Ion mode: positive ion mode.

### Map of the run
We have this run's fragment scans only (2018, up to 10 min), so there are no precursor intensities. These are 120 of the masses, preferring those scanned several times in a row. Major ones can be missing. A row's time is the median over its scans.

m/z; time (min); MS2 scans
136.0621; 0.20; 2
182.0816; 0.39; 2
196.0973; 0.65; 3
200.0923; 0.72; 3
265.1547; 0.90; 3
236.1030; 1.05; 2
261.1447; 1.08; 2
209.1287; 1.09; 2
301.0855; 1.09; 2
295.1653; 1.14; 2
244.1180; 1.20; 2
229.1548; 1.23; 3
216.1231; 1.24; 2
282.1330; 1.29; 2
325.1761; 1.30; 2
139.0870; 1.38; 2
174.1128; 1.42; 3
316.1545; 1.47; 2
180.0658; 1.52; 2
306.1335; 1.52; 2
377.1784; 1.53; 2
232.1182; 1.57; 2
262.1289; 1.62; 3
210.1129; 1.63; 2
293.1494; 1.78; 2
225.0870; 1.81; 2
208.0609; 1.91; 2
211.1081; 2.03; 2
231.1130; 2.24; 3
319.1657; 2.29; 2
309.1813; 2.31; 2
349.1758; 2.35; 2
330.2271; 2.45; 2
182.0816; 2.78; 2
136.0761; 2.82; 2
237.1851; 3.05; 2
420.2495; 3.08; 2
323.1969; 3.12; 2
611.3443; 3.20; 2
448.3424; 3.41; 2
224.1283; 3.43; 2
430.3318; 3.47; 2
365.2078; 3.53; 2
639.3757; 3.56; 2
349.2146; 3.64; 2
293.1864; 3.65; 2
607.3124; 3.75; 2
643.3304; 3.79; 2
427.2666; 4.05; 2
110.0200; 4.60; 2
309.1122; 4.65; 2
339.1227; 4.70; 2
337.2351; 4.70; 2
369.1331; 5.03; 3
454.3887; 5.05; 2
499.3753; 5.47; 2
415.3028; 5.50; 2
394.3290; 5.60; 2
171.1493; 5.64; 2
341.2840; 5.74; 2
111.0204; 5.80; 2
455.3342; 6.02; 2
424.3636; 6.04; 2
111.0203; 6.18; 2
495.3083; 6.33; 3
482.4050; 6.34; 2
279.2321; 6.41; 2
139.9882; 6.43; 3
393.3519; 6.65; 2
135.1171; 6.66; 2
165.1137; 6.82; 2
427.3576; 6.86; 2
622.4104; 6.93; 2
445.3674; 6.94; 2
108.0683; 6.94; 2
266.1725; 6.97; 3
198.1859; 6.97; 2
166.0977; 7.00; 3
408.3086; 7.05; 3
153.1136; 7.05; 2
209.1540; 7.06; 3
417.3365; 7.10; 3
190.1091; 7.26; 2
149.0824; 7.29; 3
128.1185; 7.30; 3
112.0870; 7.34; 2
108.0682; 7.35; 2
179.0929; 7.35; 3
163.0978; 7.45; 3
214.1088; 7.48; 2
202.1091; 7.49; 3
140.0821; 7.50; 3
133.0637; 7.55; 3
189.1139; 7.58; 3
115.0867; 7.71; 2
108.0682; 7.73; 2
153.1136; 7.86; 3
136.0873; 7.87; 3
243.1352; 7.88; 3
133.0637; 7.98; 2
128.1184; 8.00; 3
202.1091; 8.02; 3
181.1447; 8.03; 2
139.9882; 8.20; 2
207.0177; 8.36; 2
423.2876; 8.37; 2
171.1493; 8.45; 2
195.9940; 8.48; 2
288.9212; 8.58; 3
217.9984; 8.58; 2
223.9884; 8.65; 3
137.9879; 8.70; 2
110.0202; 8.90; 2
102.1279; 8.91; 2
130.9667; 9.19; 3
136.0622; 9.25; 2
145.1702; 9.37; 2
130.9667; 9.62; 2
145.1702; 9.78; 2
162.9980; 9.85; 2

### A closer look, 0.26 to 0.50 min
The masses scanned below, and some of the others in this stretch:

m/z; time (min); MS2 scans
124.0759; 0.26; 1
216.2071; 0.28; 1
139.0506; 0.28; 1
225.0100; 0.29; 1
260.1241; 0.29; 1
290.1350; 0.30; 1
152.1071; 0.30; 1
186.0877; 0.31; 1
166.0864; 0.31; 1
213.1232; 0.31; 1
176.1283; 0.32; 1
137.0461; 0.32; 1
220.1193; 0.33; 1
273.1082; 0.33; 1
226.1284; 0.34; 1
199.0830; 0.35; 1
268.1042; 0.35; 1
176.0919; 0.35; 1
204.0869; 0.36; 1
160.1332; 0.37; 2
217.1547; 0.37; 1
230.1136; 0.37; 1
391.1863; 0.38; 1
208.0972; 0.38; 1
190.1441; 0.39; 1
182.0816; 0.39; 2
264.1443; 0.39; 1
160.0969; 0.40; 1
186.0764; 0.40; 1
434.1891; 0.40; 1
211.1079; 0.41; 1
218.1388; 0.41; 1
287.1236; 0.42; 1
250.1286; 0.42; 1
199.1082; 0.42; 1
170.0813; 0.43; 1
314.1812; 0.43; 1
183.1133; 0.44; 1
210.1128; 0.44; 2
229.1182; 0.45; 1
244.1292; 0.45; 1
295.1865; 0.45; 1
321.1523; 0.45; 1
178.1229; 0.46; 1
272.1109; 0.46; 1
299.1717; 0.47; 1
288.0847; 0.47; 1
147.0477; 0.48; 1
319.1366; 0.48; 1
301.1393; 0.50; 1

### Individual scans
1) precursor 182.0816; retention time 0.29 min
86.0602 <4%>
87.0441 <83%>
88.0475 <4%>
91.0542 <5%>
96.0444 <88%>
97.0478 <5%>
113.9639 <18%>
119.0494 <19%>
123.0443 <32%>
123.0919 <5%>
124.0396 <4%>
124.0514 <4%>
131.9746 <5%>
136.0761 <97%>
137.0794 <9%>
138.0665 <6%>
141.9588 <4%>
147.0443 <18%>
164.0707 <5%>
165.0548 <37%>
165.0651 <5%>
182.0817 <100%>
Ion formula C9H12NO3+; adduct and structure open. Confidence 1.00.
Peak formulas, by exact mass: 182.0817 precursor; 165.0548 C9H9O3+ loss of NH3; 164.0707 C9H10NO2+ loss of H2O; 147.0443 C9H7O2+ loss of H2O + NH3; 136.0761 C8H10NO+ loss of CH2O2; 124.0396 C6H6NO2+ loss of C3H6O; 123.0443 C7H7O2+ loss of C2H5NO; 119.0494 C8H7O+ loss of CH5NO2; 96.0444 C5H6NO+ loss of C4H6O2; 91.0542 C7H7+ loss of C2H5NO3; 87.0441 C4H7O2+ loss of C5H5NO; 86.0602 C4H8NO+ loss of C5H4O2

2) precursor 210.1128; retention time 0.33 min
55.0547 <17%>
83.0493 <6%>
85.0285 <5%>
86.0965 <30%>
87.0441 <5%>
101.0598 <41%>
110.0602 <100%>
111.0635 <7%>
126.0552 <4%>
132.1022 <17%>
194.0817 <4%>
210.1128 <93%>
Ion formula C11H16NO3+; adduct and structure open. Confidence 0.98.
Peak formulas, by exact mass: 210.1128 precursor; 194.0817 C10H12NO3+ loss of CH4; 126.0552 C6H8NO2+ loss of C5H8O; 110.0602 C6H8NO+ loss of C5H8O2; 101.0598 C5H9O2+ loss of C6H7NO; 87.0441 C4H7O2+ loss of C7H9NO; 86.0965 C5H12N+ loss of C6H4O3; 85.0285 C4H5O2+ loss of C7H11NO; 83.0493 C5H7O+ loss of C6H9NO2; 55.0547 C4H7+ loss of C7H9NO3

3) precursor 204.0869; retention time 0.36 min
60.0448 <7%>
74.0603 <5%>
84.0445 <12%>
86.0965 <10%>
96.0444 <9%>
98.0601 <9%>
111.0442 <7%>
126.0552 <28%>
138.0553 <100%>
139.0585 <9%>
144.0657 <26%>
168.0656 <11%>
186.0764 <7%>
[M+H-H2O]+ of C8H15NO6; probably N-acetylglucosamine, CC(=O)NC1C(O)OC(CO)C(O)C1O or a near isomer. Confidence 0.74. Likely class: Organooxygen compounds.
Structure candidates for C8H15NO6 [M+H-H2O]+, most likely first: N-acetylglucosamine, CC(=O)NC1C(O)OC(CO)C(O)C1O 0.43; N-Acetyl-D-Mannosamine, CC(=O)NC(C=O)C(O)C(O)C(O)CO 0.05; CC(=O)NC1C(O)C(O)OC(CO)C1O 0.04; not listed 0.48
Peak formulas, by exact mass: 186.0764 C8H12NO4+ loss of H2O; 168.0656 C8H10NO3+ loss of 2 H2O; 144.0657 C6H10NO3+ loss of C2H4O2; 138.0553 C7H8NO2+; 126.0552 C6H8NO2+ loss of C2H6O3; 111.0442 C6H7O2+ loss of C2H7NO3; 98.0601 C5H8NO+ loss of C3H6O4; 96.0444 C5H6NO+ loss of C3H8O4; 86.0965 C5H12N+ loss of C3H2O5; 84.0445 C4H6NO+ loss of C4H8O4; 74.0603 C3H8NO+ loss of C5H6O4; 60.0448 C2H6NO+ loss of C6H8O4

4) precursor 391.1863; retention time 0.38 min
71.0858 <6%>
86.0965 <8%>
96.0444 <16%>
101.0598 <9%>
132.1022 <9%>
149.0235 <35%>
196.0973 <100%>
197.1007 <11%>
Best ion formula, uncertain: C20H27N2O6+. Confidence 0.51.
Peak formulas, by exact mass: 196.0973 C10H14NO3+ loss of C10H13NO3; 149.0235 C8H5O3+; 132.1022 C6H14NO2+; 101.0598 C5H9O2+; 96.0444 C5H6NO+; 86.0965 C5H12N+; 71.0858 C5H11+

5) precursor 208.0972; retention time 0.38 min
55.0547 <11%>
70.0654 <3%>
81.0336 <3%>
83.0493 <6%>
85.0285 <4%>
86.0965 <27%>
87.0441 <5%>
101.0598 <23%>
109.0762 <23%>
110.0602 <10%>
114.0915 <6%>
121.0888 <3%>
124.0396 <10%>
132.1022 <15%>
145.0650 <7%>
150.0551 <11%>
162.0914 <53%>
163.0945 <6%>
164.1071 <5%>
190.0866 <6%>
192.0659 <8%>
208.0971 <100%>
Ion formula C11H14NO3+; adduct and structure open. Confidence 0.98.
Peak formulas, by exact mass: 208.0971 precursor; 192.0659 C10H10NO3+ loss of CH4; 190.0866 C11H12NO2+ loss of H2O; 164.1071 C10H14NO+ loss of CO2; 162.0914 C10H12NO+ loss of CH2O2; 150.0551 C8H8NO2+ loss of C3H6O; 145.0650 C10H9O+ loss of CH5NO2; 124.0396 C6H6NO2+ loss of C5H8O; 110.0602 C6H8NO+ loss of C5H6O2; 101.0598 C5H9O2+ loss of C6H5NO; 87.0441 C4H7O2+ loss of C7H7NO; 85.0285 C4H5O2+ loss of C7H9NO; 83.0493 C5H7O+ loss of C6H7NO2; 81.0336 C5H5O+ loss of C6H9NO2; 70.0654 C4H8N+ loss of C7H6O3; 55.0547 C4H7+ loss of C7H7NO3

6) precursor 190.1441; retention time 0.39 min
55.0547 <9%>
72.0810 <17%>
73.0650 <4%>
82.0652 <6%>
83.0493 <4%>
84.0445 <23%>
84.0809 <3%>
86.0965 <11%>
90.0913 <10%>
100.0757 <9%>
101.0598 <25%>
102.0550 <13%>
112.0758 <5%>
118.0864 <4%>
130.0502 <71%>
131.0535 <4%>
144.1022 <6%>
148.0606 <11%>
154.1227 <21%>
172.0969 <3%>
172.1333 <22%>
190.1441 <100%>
Likely formula C9H19NO3 ([M+H]+, ion C9H20NO3+). Confidence 0.87.
Peak formulas, by exact mass: 190.1441 precursor; 172.1333 C9H18NO2+ loss of H2O; 154.1227 C9H16NO+ loss of 2 H2O; 144.1022 C7H14NO2+ loss of C2H6O; 118.0864 C5H12NO2+ loss of C4H8O; 112.0758 C6H10NO+; 102.0550 C4H8NO2+ loss of C5H12O; 101.0598 C5H9O2+ loss of C4H11NO; 100.0757 C5H10NO+ loss of C4H10O2; 90.0913 C4H12NO+ loss of C5H8O2; 86.0965 C5H12N+ loss of C4H8O3; 84.0809 C5H10N+ loss of C4H10O3; 84.0445 C4H6NO+; 83.0493 C5H7O+; 82.0652 C5H8N+; 73.0650 C4H9O+ loss of C5H11NO2; 72.0810 C4H10N+ loss of C5H10O3; 55.0547 C4H7+ loss of C5H13NO3

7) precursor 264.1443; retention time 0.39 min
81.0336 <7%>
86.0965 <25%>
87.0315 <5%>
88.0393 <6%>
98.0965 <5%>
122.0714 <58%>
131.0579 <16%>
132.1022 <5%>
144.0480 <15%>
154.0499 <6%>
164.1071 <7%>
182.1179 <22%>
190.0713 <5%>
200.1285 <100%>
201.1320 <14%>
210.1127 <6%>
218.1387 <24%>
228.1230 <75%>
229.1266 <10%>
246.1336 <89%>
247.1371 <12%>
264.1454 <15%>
Likely formula C11H21NO6 ([M+H]+, ion C11H22NO6+). Confidence 0.98.
Peak formulas, by exact mass: 264.1454 precursor; 246.1336 C11H20NO5+ loss of H2O; 228.1230 C11H18NO4+ loss of 2 H2O; 218.1387 C10H20NO4+ loss of CH2O2; 210.1127 C11H16NO3+ loss of 3 H2O; 200.1285 C10H18NO3+ loss of CH2O2 + H2O; 190.0713 C7H12NO5+ loss of C4H10O; 182.1179 C10H16NO2+; 164.1071 C10H14NO+; 132.1022 C6H14NO2+ loss of C5H8O4; 98.0965 C6H12N+ loss of C5H10O6; 88.0393 C3H6NO2+ loss of C8H16O4; 86.0965 C5H12N+ loss of C6H10O6; 81.0336 C5H5O+

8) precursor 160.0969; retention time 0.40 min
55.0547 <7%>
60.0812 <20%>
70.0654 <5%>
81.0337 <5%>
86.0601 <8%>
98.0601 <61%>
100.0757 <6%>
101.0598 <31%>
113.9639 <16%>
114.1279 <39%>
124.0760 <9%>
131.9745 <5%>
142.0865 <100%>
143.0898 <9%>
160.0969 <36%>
Likely formula C7H13NO3 ([M+H]+, ion C7H14NO3+). Confidence 0.94.
Structure candidates for C7H13NO3 [M+H]+, most likely first: 1-(2,3-dihydroxypropyl)pyrrolidin-2-one, O=C1CCCN1CC(O)CO (in silico) 0.12; not listed 0.88
Peak formulas, by exact mass: 160.0969 precursor; 142.0865 C7H12NO2+ loss of H2O; 124.0760 C7H10NO+ loss of 2 H2O; 101.0598 C5H9O2+ loss of C2H5NO; 100.0757 C5H10NO+ loss of C2H4O2; 98.0601 C5H8NO+ loss of C2H6O2; 86.0601 C4H8NO+ loss of C3H6O2; 81.0337 C5H5O+; 70.0654 C4H8N+ loss of C3H6O3; 60.0812 C3H10N+ loss of C4H4O3; 55.0547 C4H7+ loss of C3H7NO3

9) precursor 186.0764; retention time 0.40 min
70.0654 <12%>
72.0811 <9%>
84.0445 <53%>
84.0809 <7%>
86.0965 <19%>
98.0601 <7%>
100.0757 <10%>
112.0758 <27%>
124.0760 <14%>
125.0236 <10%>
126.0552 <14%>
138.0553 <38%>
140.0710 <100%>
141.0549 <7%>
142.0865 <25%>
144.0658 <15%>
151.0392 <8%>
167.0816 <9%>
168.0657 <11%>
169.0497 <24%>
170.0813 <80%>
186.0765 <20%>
Elutes with scan 3, and together they fit one molecule, C8H15NO6, as [M+H-H2O]+ there and [M+H-2H2O]+ here. The ion is then C8H12NO4+.
Peak formulas, by exact mass: 186.0765 precursor; 169.0497 C8H9O4+ loss of NH3; 168.0657 C8H10NO3+ loss of H2O; 151.0392 C8H7O3+ loss of H2O + NH3; 144.0658 C6H10NO3+ loss of C2H2O; 142.0865 C7H12NO2+ loss of CO2; 141.0549 C7H9O3+ loss of CH3NO; 140.0710 C7H10NO2+ loss of CH2O2; 138.0553 C7H8NO2+ loss of CH4O2; 126.0552 C6H8NO2+ loss of C2H4O2; 125.0236 C6H5O3+ loss of C2H7NO; 124.0760 C7H10NO+ loss of CH2O3; 112.0758 C6H10NO+ loss of C2H2O3; 100.0757 C5H10NO+ loss of C3H2O3; 98.0601 C5H8NO+ loss of C3H4O3; 86.0965 C5H12N+ loss of C3O4; 84.0809 C5H10N+ loss of C3H2O4; 84.0445 C4H6NO+ loss of C4H6O3; 72.0811 C4H10N+ loss of C4H2O4; 70.0654 C4H8N+ loss of C4H4O4

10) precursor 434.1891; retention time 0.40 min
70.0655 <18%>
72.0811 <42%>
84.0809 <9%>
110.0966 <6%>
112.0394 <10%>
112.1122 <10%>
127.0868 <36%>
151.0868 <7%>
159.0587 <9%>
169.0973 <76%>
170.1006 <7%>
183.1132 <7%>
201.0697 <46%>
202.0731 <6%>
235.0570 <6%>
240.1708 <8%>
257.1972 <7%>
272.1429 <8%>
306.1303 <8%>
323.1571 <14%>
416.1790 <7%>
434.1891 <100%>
Likely formula C17H31N5O4S2 ([M+H]+, ion C17H32N5O4S2+). Confidence 0.87. Likely class: Carboxylic acids and derivatives.
Peak formulas, by exact mass: 434.1891 precursor; 416.1790 C17H30N5O3S2+ loss of H2O; 323.1571 C12H27N4O2S2+ loss of C5H5NO2; 306.1303 C12H24N3O2S2+ loss of C5H8N2O2; 272.1429 C12H22N3O2S+ loss of C5H10N2O2S; 257.1972 C12H25N4O2+ loss of C5H7NO2S2; 240.1708 C12H22N3O2+ loss of C5H10N2O2S2; 183.1132 C9H15N2O2+; 169.0973 C8H13N2O2+; 159.0587 C6H11N2OS+; 151.0868 C8H11N2O+; 127.0868 C6H11N2O+; 112.1122 C7H14N+; 112.0394 C5H6NO2+; 110.0966 C7H12N+; 84.0809 C5H10N+; 72.0811 C4H10N+; 70.0655 C4H8N+

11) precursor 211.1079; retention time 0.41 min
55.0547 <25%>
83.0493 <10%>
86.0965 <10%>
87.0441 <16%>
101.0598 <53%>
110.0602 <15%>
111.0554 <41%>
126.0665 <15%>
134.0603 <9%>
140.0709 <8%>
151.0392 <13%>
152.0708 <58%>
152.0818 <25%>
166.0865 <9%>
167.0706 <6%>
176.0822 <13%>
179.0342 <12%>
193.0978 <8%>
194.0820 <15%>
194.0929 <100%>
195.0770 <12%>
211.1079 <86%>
Best ion formula, uncertain: C10H15N2O3+. Confidence 0.59.
Peak formulas, by exact mass: 211.1079 precursor; 195.0770 C9H11N2O3+ loss of CH4; 194.0820 C10H12NO3+ loss of NH3; 193.0978 C10H13N2O2+ loss of H2O; 167.0706 C9H11O3+ loss of CH4N2; 166.0865 C9H12NO2+ loss of CH3NO; 152.0708 C8H10NO2+ loss of C2H5NO; 151.0392 C8H7O3+ loss of C2H8N2; 140.0709 C7H10NO2+ loss of C3H5NO; 134.0603 C8H8NO+ loss of C2H7NO2; 111.0554 C5H7N2O+ loss of C5H8O2; 110.0602 C6H8NO+ loss of C4H7NO2; 101.0598 C5H9O2+ loss of C5H6N2O; 87.0441 C4H7O2+ loss of C6H8N2O; 86.0965 C5H12N+ loss of C5H3NO3; 83.0493 C5H7O+ loss of C5H8N2O2; 55.0547 C4H7+ loss of C6H8N2O3

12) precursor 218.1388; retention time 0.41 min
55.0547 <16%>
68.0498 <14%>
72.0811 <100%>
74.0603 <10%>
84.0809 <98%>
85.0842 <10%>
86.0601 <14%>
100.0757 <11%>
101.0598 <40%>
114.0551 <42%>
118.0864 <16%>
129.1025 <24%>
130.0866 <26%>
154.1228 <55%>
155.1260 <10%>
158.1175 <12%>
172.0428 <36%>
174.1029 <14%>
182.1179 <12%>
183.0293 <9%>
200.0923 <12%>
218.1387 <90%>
Ion formula C10H20NO4+; adduct and structure open. Confidence 1.00. Likely class: Carboxylic acids and derivatives.
Peak formulas, by exact mass: 218.1387 precursor; 182.1179 C10H16NO2+ loss of 2 H2O; 158.1175 C8H16NO2+ loss of C2H4O2; 154.1228 C9H16NO+ loss of CH2O2 + H2O; 130.0866 C6H12NO2+ loss of C4H8O2; 118.0864 C5H12NO2+ loss of C5H8O2; 114.0551 C5H8NO2+ loss of C5H12O2; 101.0598 C5H9O2+ loss of C5H11NO2; 100.0757 C5H10NO+ loss of C5H10O3; 86.0601 C4H8NO+ loss of C6H12O3; 84.0809 C5H10N+ loss of C5H10O4; 74.0603 C3H8NO+ loss of C7H12O3; 72.0811 C4H10N+ loss of C6H10O4; 68.0498 C4H6N+ loss of C6H14O4; 55.0547 C4H7+ loss of C6H13NO4

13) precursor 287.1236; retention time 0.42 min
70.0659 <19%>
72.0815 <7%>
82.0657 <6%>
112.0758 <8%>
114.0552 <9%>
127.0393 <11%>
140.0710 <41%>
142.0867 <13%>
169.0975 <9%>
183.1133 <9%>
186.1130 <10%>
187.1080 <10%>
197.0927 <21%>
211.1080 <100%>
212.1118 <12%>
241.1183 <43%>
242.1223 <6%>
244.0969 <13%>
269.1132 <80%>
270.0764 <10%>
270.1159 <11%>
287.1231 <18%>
Likely formula C12H18N2O6 ([M+H]+, ion C12H19N2O6+). Confidence 0.80.
Peak formulas, by exact mass: 287.1231 precursor; 269.1132 C12H17N2O5+ loss of H2O; 241.1183 C11H17N2O4+ loss of CH2O2; 211.1080 C10H15N2O3+ loss of C2H4O3; 197.0927 C9H13N2O3+ loss of C3H6O3; 187.1080 C8H15N2O3+ loss of C4H4O3; 186.1130 C9H16NO3+ loss of C3H3NO3; 183.1133 C9H15N2O2+ loss of C3H4O4; 169.0975 C8H13N2O2+ loss of C4H6O4; 142.0867 C7H12NO2+ loss of C5H7NO4; 140.0710 C7H10NO2+ loss of C5H9NO4; 127.0393 C6H7O3+ loss of C6H12N2O3; 114.0552 C5H8NO2+ loss of C7H11NO4; 112.0758 C6H10NO+ loss of C6H9NO5; 82.0657 C5H8N+; 72.0815 C4H10N+; 70.0659 C4H8N+

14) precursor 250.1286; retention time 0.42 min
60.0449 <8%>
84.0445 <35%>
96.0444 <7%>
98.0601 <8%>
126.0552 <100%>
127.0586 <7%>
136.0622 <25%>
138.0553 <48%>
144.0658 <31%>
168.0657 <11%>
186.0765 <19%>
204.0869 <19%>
Tentatively CCOC1OC(CO)C(O)C(O)C1NC(C)=O (C10H19NO6, [M+H]+). Confidence 0.70. Likely class: Organooxygen compounds.
Structure candidates for C10H19NO6 [M+H]+, most likely first: CCOC1OC(CO)C(O)C(O)C1NC(C)=O 0.70; not listed 0.30
Peak formulas, by exact mass: 204.0869 C8H14NO5+ loss of C2H6O; 186.0765 C8H12NO4+; 168.0657 C8H10NO3+; 144.0658 C6H10NO3+ loss of C4H10O3; 138.0553 C7H8NO2+; 126.0552 C6H8NO2+; 98.0601 C5H8NO+ loss of C5H12O5; 96.0444 C5H6NO+; 84.0445 C4H6NO+ loss of C6H14O5; 60.0449 C2H6NO+ loss of C8H14O5

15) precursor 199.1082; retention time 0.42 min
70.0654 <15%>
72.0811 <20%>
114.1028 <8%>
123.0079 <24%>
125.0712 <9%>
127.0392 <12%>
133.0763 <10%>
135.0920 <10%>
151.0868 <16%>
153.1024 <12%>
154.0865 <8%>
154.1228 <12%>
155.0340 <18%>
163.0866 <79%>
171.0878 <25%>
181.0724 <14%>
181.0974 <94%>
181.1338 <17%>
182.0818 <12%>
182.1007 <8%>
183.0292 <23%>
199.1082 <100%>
Likely formula C9H14N2O3 ([M+H]+, ion C9H15N2O3+). Confidence 0.88.
Structure candidates for C9H14N2O3 [M+H]+, most likely first: 2-Methyl-3-(2',3',4'-trihydroxybutyl)pyrazine, Cc1nccnc1CC(O)C(O)CO 0.08; 4-(6-methylpyrazin-2-yl)butane-1,2,3-triol, Cc1cncc(CC(O)C(O)CO)n1 0.04; not listed 0.88
Peak formulas, by exact mass: 199.1082 precursor; 182.0818 C9H12NO3+ loss of NH3; 181.0974 C9H13N2O2+ loss of H2O; 163.0866 C9H11N2O+ loss of 2 H2O; 154.0865 C8H12NO2+ loss of CH3NO; 153.1024 C8H13N2O+ loss of CH2O2; 151.0868 C8H11N2O+ loss of CH4O2; 135.0920 C8H11N2+ loss of CH2O2 + H2O; 133.0763 C8H9N2+; 127.0392 C6H7O3+ loss of C3H8N2; 125.0712 C6H9N2O+ loss of C3H6O2; 72.0811 C4H10N+ loss of C5H5NO3; 70.0654 C4H8N+ loss of C5H7NO3

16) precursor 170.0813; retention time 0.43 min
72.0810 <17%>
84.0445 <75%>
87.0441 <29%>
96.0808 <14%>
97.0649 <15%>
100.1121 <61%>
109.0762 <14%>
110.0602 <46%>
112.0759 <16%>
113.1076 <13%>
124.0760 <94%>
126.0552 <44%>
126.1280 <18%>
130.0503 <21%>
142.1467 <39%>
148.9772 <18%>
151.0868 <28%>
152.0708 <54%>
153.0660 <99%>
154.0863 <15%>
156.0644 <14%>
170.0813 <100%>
Ion formula C8H12NO3+; adduct and structure open. Confidence 0.99.
Peak formulas, by exact mass: 170.0813 precursor; 152.0708 C8H10NO2+ loss of H2O; 130.0503 C5H8NO3+ loss of C3H4; 126.0552 C6H8NO2+ loss of C2H4O; 124.0760 C7H10NO+ loss of CH2O2; 112.0759 C6H10NO+ loss of C2H2O2; 110.0602 C6H8NO+ loss of C2H4O2; 97.0649 C6H9O+ loss of C2H3NO2; 96.0808 C6H10N+ loss of C2H2O3; 87.0441 C4H7O2+ loss of C4H5NO; 84.0445 C4H6NO+ loss of C4H6O2; 72.0810 C4H10N+ loss of C4H2O3

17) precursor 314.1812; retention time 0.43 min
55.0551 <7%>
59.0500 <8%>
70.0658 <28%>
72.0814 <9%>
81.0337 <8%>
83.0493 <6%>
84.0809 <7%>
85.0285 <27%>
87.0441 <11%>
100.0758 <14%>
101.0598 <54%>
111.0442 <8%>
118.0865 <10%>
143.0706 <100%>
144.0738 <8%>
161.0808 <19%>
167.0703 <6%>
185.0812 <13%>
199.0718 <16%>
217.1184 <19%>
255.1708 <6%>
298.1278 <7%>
Best ion formula, uncertain: C12H28NO8+. Confidence 0.81.
Peak formulas, by exact mass: 185.0812 C9H13O4+; 167.0703 C9H11O3+; 161.0808 C7H13O4+; 143.0706 C7H11O3+; 111.0442 C6H7O2+; 101.0598 C5H9O2+; 87.0441 C4H7O2+; 85.0285 C4H5O2+; 83.0493 C5H7O+; 81.0337 C5H5O+; 59.0500 C3H7O+; 55.0551 C4H7+

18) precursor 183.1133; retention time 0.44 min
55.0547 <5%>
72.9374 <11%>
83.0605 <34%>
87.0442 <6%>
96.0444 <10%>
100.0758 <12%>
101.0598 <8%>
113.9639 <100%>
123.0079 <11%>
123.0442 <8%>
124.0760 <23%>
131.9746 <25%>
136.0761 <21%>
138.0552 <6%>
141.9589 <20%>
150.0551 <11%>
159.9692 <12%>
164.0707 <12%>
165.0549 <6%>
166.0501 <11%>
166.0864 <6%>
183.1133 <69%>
Best ion formula, uncertain: C9H15N2O2+. The call may need more than this one scan. Much of the strong signal is not assigned to this ion.

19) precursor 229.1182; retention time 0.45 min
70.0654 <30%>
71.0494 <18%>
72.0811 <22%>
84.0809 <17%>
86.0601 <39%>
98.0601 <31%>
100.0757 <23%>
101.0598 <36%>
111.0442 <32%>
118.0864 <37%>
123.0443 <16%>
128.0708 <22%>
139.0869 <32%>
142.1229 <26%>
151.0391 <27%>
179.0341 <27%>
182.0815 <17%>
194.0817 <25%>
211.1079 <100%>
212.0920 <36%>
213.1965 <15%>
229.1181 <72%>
Likely formula C10H16N2O4 ([M+H]+, ion C10H17N2O4+). Confidence 0.82.
Peak formulas, by exact mass: 229.1181 precursor; 212.0920 C10H14NO4+ loss of NH3; 211.1079 C10H15N2O3+ loss of H2O; 194.0817 C10H12NO3+ loss of H2O + NH3; 182.0815 C9H12NO3+ loss of CH5NO; 151.0391 C8H7O3+; 142.1229 C8H16NO+ loss of C2HNO3; 139.0869 C7H11N2O+ loss of C3H6O3; 128.0708 C6H10NO2+ loss of C4H7NO2; 123.0443 C7H7O2+ loss of C3H10N2O2; 118.0864 C5H12NO2+ loss of C5H5NO2; 111.0442 C6H7O2+ loss of C4H10N2O2; 101.0598 C5H9O2+ loss of C5H8N2O2; 100.0757 C5H10NO+ loss of C5H7NO3; 98.0601 C5H8NO+ loss of C5H9NO3; 86.0601 C4H8NO+ loss of C6H9NO3; 84.0809 C5H10N+ loss of C5H7NO4; 72.0811 C4H10N+ loss of C6H7NO4; 71.0494 C4H7O+ loss of C6H10N2O3; 70.0654 C4H8N+ loss of C6H9NO4

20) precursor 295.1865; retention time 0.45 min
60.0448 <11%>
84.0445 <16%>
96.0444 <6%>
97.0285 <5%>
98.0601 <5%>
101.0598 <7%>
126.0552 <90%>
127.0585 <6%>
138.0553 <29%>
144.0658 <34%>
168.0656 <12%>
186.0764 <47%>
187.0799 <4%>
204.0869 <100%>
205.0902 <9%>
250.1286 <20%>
Likely formula C12H23NO6 ([M+NH4]+, ion C12H27N2O6+). Confidence 0.91. Likely class: Organooxygen compounds.
Structure candidates for C12H23NO6 [M+NH4]+, most likely first: CCC(C)OC1OC(CO)C(O)C(O)C1NC(C)=O 0.09; CCCCOC1OC(CO)C(O)C(O)C1NC(C)=O 0.09; tert-Butyl 2-acetamido-2-deoxy-b-glucopyranoside, CC(=O)NC1C(OC(C)(C)C)OC(CO)C(O)C1O 0.09; not listed 0.73
Peak formulas, by exact mass: 250.1286 C10H20NO6+ loss of C2H7N; 144.0658 C6H10NO3+; 138.0553 C7H8NO2+; 126.0552 C6H8NO2+; 101.0598 C5H9O2+ loss of C7H18N2O4; 98.0601 C5H8NO+; 97.0285 C5H5O2+; 96.0444 C5H6NO+; 84.0445 C4H6NO+; 60.0448 C2H6NO+

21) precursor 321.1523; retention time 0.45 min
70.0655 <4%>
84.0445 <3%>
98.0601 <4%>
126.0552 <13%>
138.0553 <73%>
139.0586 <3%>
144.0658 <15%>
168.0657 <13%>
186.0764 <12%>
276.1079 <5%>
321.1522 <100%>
Best ion formula, uncertain: C13H22N4NaO4+. This ion alone may not settle the call. Confidence 0.63.
Peak formulas, by exact mass: 321.1522 precursor; 186.0764 C8H12NO4+ loss of C5H10N3Na; 168.0657 C8H10NO3+ loss of C5H12N3NaO; 144.0658 C6H10NO3+ loss of C7H12N3NaO; 138.0553 C7H8NO2+ loss of C6H14N3NaO2; 126.0552 C6H8NO2+ loss of C7H14N3NaO2; 98.0601 C5H8NO+; 84.0445 C4H6NO+; 70.0655 C4H8N+

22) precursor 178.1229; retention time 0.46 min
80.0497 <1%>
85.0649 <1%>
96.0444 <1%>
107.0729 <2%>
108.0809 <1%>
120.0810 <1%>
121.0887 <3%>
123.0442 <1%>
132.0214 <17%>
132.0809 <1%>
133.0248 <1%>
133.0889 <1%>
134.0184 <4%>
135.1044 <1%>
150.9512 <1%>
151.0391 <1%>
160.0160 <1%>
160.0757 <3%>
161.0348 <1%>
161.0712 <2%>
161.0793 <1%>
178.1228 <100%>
Ion formula C11H16NO+; adduct and structure open. A better scan would help confirm this.

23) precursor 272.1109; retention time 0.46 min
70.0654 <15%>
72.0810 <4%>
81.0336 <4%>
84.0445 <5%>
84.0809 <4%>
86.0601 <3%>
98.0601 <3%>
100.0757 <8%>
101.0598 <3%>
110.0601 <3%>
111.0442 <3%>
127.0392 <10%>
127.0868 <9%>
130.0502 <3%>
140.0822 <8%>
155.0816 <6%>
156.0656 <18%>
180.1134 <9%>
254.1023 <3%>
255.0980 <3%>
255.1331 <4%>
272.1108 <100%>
Elutes with scan 14, and together they fit one molecule, C10H19NO6, as [M+H]+ there and [M+Na]+ here. That would make the ion C10H19NNaO6+.
Peak formulas, by exact mass: 272.1108 precursor; 156.0656 C7H10NO3+; 130.0502 C5H8NO3+ loss of C5H11NaO3; 127.0392 C6H7O3+; 111.0442 C6H7O2+; 110.0601 C6H8NO+; 101.0598 C5H9O2+ loss of C5H10NNaO4; 100.0757 C5H10NO+ loss of C5H9NaO5; 98.0601 C5H8NO+ loss of C5H11NaO5; 86.0601 C4H8NO+ loss of C6H11NaO5; 84.0809 C5H10N+ loss of C5H9NaO6; 84.0445 C4H6NO+ loss of C6H13NaO5; 81.0336 C5H5O+; 72.0810 C4H10N+; 70.0654 C4H8N+

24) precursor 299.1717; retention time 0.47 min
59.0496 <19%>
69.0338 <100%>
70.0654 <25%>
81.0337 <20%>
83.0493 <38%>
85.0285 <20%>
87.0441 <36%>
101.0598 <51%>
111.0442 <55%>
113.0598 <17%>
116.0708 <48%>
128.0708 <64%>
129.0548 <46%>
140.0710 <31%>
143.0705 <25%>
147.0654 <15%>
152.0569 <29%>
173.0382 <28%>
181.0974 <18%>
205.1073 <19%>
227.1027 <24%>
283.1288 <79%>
Best ion formula, uncertain: C13H23N4O4+. A better scan would help confirm this. Confidence 0.70.
Structure candidates for C13H22N4O4 [M+H]+, most likely first: CCCC(=O)NC(CCCN=C1NC(=O)C(C)N1)C(=O)O (in silico) 0.11; not listed 0.89
Peak formulas, by exact mass: 227.1027 C10H15N2O4+ loss of C3H8N2; 181.0974 C9H13N2O2+ loss of C4H10N2O2; 147.0654 C6H11O4+ loss of C7H12N4; 143.0705 C7H11O3+ loss of C6H12N4O; 140.0710 C7H10NO2+ loss of C6H13N3O2; 129.0548 C6H9O3+ loss of C7H14N4O; 128.0708 C6H10NO2+ loss of C7H13N3O2; 116.0708 C5H10NO2+ loss of C8H13N3O2; 113.0598 C6H9O2+ loss of C7H14N4O2; 111.0442 C6H7O2+ loss of C7H16N4O2; 101.0598 C5H9O2+ loss of C8H14N4O2; 87.0441 C4H7O2+; 85.0285 C4H5O2+; 83.0493 C5H7O+; 81.0337 C5H5O+; 70.0654 C4H8N+; 69.0338 C4H5O+; 59.0496 C3H7O+

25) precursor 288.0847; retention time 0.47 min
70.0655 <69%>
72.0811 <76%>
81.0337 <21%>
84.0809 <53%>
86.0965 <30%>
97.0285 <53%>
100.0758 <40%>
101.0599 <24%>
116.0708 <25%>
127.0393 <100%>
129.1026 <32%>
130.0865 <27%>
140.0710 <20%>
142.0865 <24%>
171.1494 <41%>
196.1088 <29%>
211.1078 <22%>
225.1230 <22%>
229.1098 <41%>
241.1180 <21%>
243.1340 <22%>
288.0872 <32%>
Appears at about the same time as scan 14, and together they fit one molecule, C10H19NO6, as [M+H]+ there and [M+K]+ here. Without that clue: Fragments with one fitting formula: 142.0865 C7H12NO2+, 140.0710 C7H10NO2+, 130.0865 C6H12NO2+, 129.1026 C6H13N2O+, 127.0393 C6H7O3+, 116.0708 C5H10NO2+, 101.0599 C5H9O2+, 100.0758 C5H10NO+, 97.0285 C5H5O2+, 86.0965 C5H12N+, 84.0809 C5H10N+, 81.0337 C5H5O+, 72.0811 C4H10N+, 70.0655 C4H8N+. Commonly read as 86.0965 (leucine or isoleucine immonium), 84.0809 (lysine or pipecolate immonium), 70.0655 (proline immonium), though other structures fit. Candidate ion formulas, none certain: C8H19NO8P+ 0.14.

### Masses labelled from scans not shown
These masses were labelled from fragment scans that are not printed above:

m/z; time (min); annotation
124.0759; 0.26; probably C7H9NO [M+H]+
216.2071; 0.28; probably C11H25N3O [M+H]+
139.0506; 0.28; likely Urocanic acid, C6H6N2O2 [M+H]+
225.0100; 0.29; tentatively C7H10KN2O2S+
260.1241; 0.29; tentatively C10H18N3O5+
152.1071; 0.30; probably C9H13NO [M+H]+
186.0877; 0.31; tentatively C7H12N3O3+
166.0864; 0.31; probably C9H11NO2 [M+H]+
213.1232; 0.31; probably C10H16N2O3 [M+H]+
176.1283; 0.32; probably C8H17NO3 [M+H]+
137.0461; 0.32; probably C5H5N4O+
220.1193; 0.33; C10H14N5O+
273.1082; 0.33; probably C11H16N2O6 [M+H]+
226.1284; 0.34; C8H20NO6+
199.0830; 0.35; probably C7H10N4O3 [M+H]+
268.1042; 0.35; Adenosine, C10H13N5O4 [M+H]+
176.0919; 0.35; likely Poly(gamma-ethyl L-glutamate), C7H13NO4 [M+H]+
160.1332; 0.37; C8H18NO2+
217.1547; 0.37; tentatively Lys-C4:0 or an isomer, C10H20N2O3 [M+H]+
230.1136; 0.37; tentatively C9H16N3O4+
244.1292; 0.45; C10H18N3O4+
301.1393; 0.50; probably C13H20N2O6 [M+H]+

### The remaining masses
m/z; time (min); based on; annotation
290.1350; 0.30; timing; probably [M+NH4]+ of the molecule that gives 273.1082 (C11H16N2O6)
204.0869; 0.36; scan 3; likely N-acetylglucosamine or an isomer, C8H15NO6 [M+H-H2O]+
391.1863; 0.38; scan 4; tentatively C20H27N2O6+
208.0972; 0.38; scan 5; C11H14NO3+
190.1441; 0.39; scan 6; probably C9H19NO3 [M+H]+
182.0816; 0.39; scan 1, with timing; probably [M+H-NH3]+ of the molecule that gives 199.1082 (C9H14N2O3)
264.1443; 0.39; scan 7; probably C11H21NO6 [M+H]+
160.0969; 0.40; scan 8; probably C7H13NO3 [M+H]+
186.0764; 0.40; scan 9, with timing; probably [M+H-2H2O]+ of the molecule that gives 204.0869 (likely N-acetylglucosamine or an isomer)
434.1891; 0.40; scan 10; probably C17H31N5O4S2 [M+H]+
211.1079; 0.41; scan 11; tentatively C10H15N2O3+
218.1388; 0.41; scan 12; C10H20NO4+
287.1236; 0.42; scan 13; probably C12H18N2O6 [M+H]+
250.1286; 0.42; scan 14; tentatively CCOC1OC(CO)C(O)C(O)C1NC(C)=O, C10H19NO6 [M+H]+
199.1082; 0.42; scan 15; probably C9H14N2O3 [M+H]+
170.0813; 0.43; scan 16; C8H12NO3+
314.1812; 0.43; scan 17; tentatively C12H28NO8+
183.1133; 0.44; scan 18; tentatively C9H15N2O2+ (the spectrum may be mixed)
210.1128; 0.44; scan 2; C11H16NO3+
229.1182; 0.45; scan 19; probably C10H16N2O4 [M+H]+
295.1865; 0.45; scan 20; probably C12H23NO6 [M+NH4]+
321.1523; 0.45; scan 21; tentatively C13H22N4NaO4+
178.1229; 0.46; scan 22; probably C11H16NO+
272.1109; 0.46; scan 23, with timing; probably [M+Na]+ of the molecule that gives 250.1286 (tentatively CCOC1OC(CO)C(O)C(O)C1NC(C)=O)
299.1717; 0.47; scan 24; tentatively C13H23N4O4+
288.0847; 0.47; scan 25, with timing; probably [M+K]+ of the molecule that gives 250.1286 (tentatively CCOC1OC(CO)C(O)C(O)C1NC(C)=O)
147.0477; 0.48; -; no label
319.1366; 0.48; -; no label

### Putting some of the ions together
- At 0.33 min, 2 masses probably come from one molecule, C11H16N2O6: 273.1082 [M+H]+ and 290.1350 [M+NH4]+.
- At 0.36 min, 2 masses probably come from one molecule, likely N-acetylglucosamine or an isomer (C8H15NO6): 204.0869 [M+H-H2O]+ and 186.0764 [M+H-2H2O]+.
- At 0.42 min, 3 masses probably come from one molecule, tentatively CCOC1OC(CO)C(O)C(O)C1NC(C)=O (C10H19NO6): 250.1286 [M+H]+, 272.1109 [M+Na]+ and 288.0847 [M+K]+.
- At 0.42 min, 2 masses probably come from one molecule, C9H14N2O3: 199.1082 [M+H]+ and 182.0816 [M+H-NH3]+.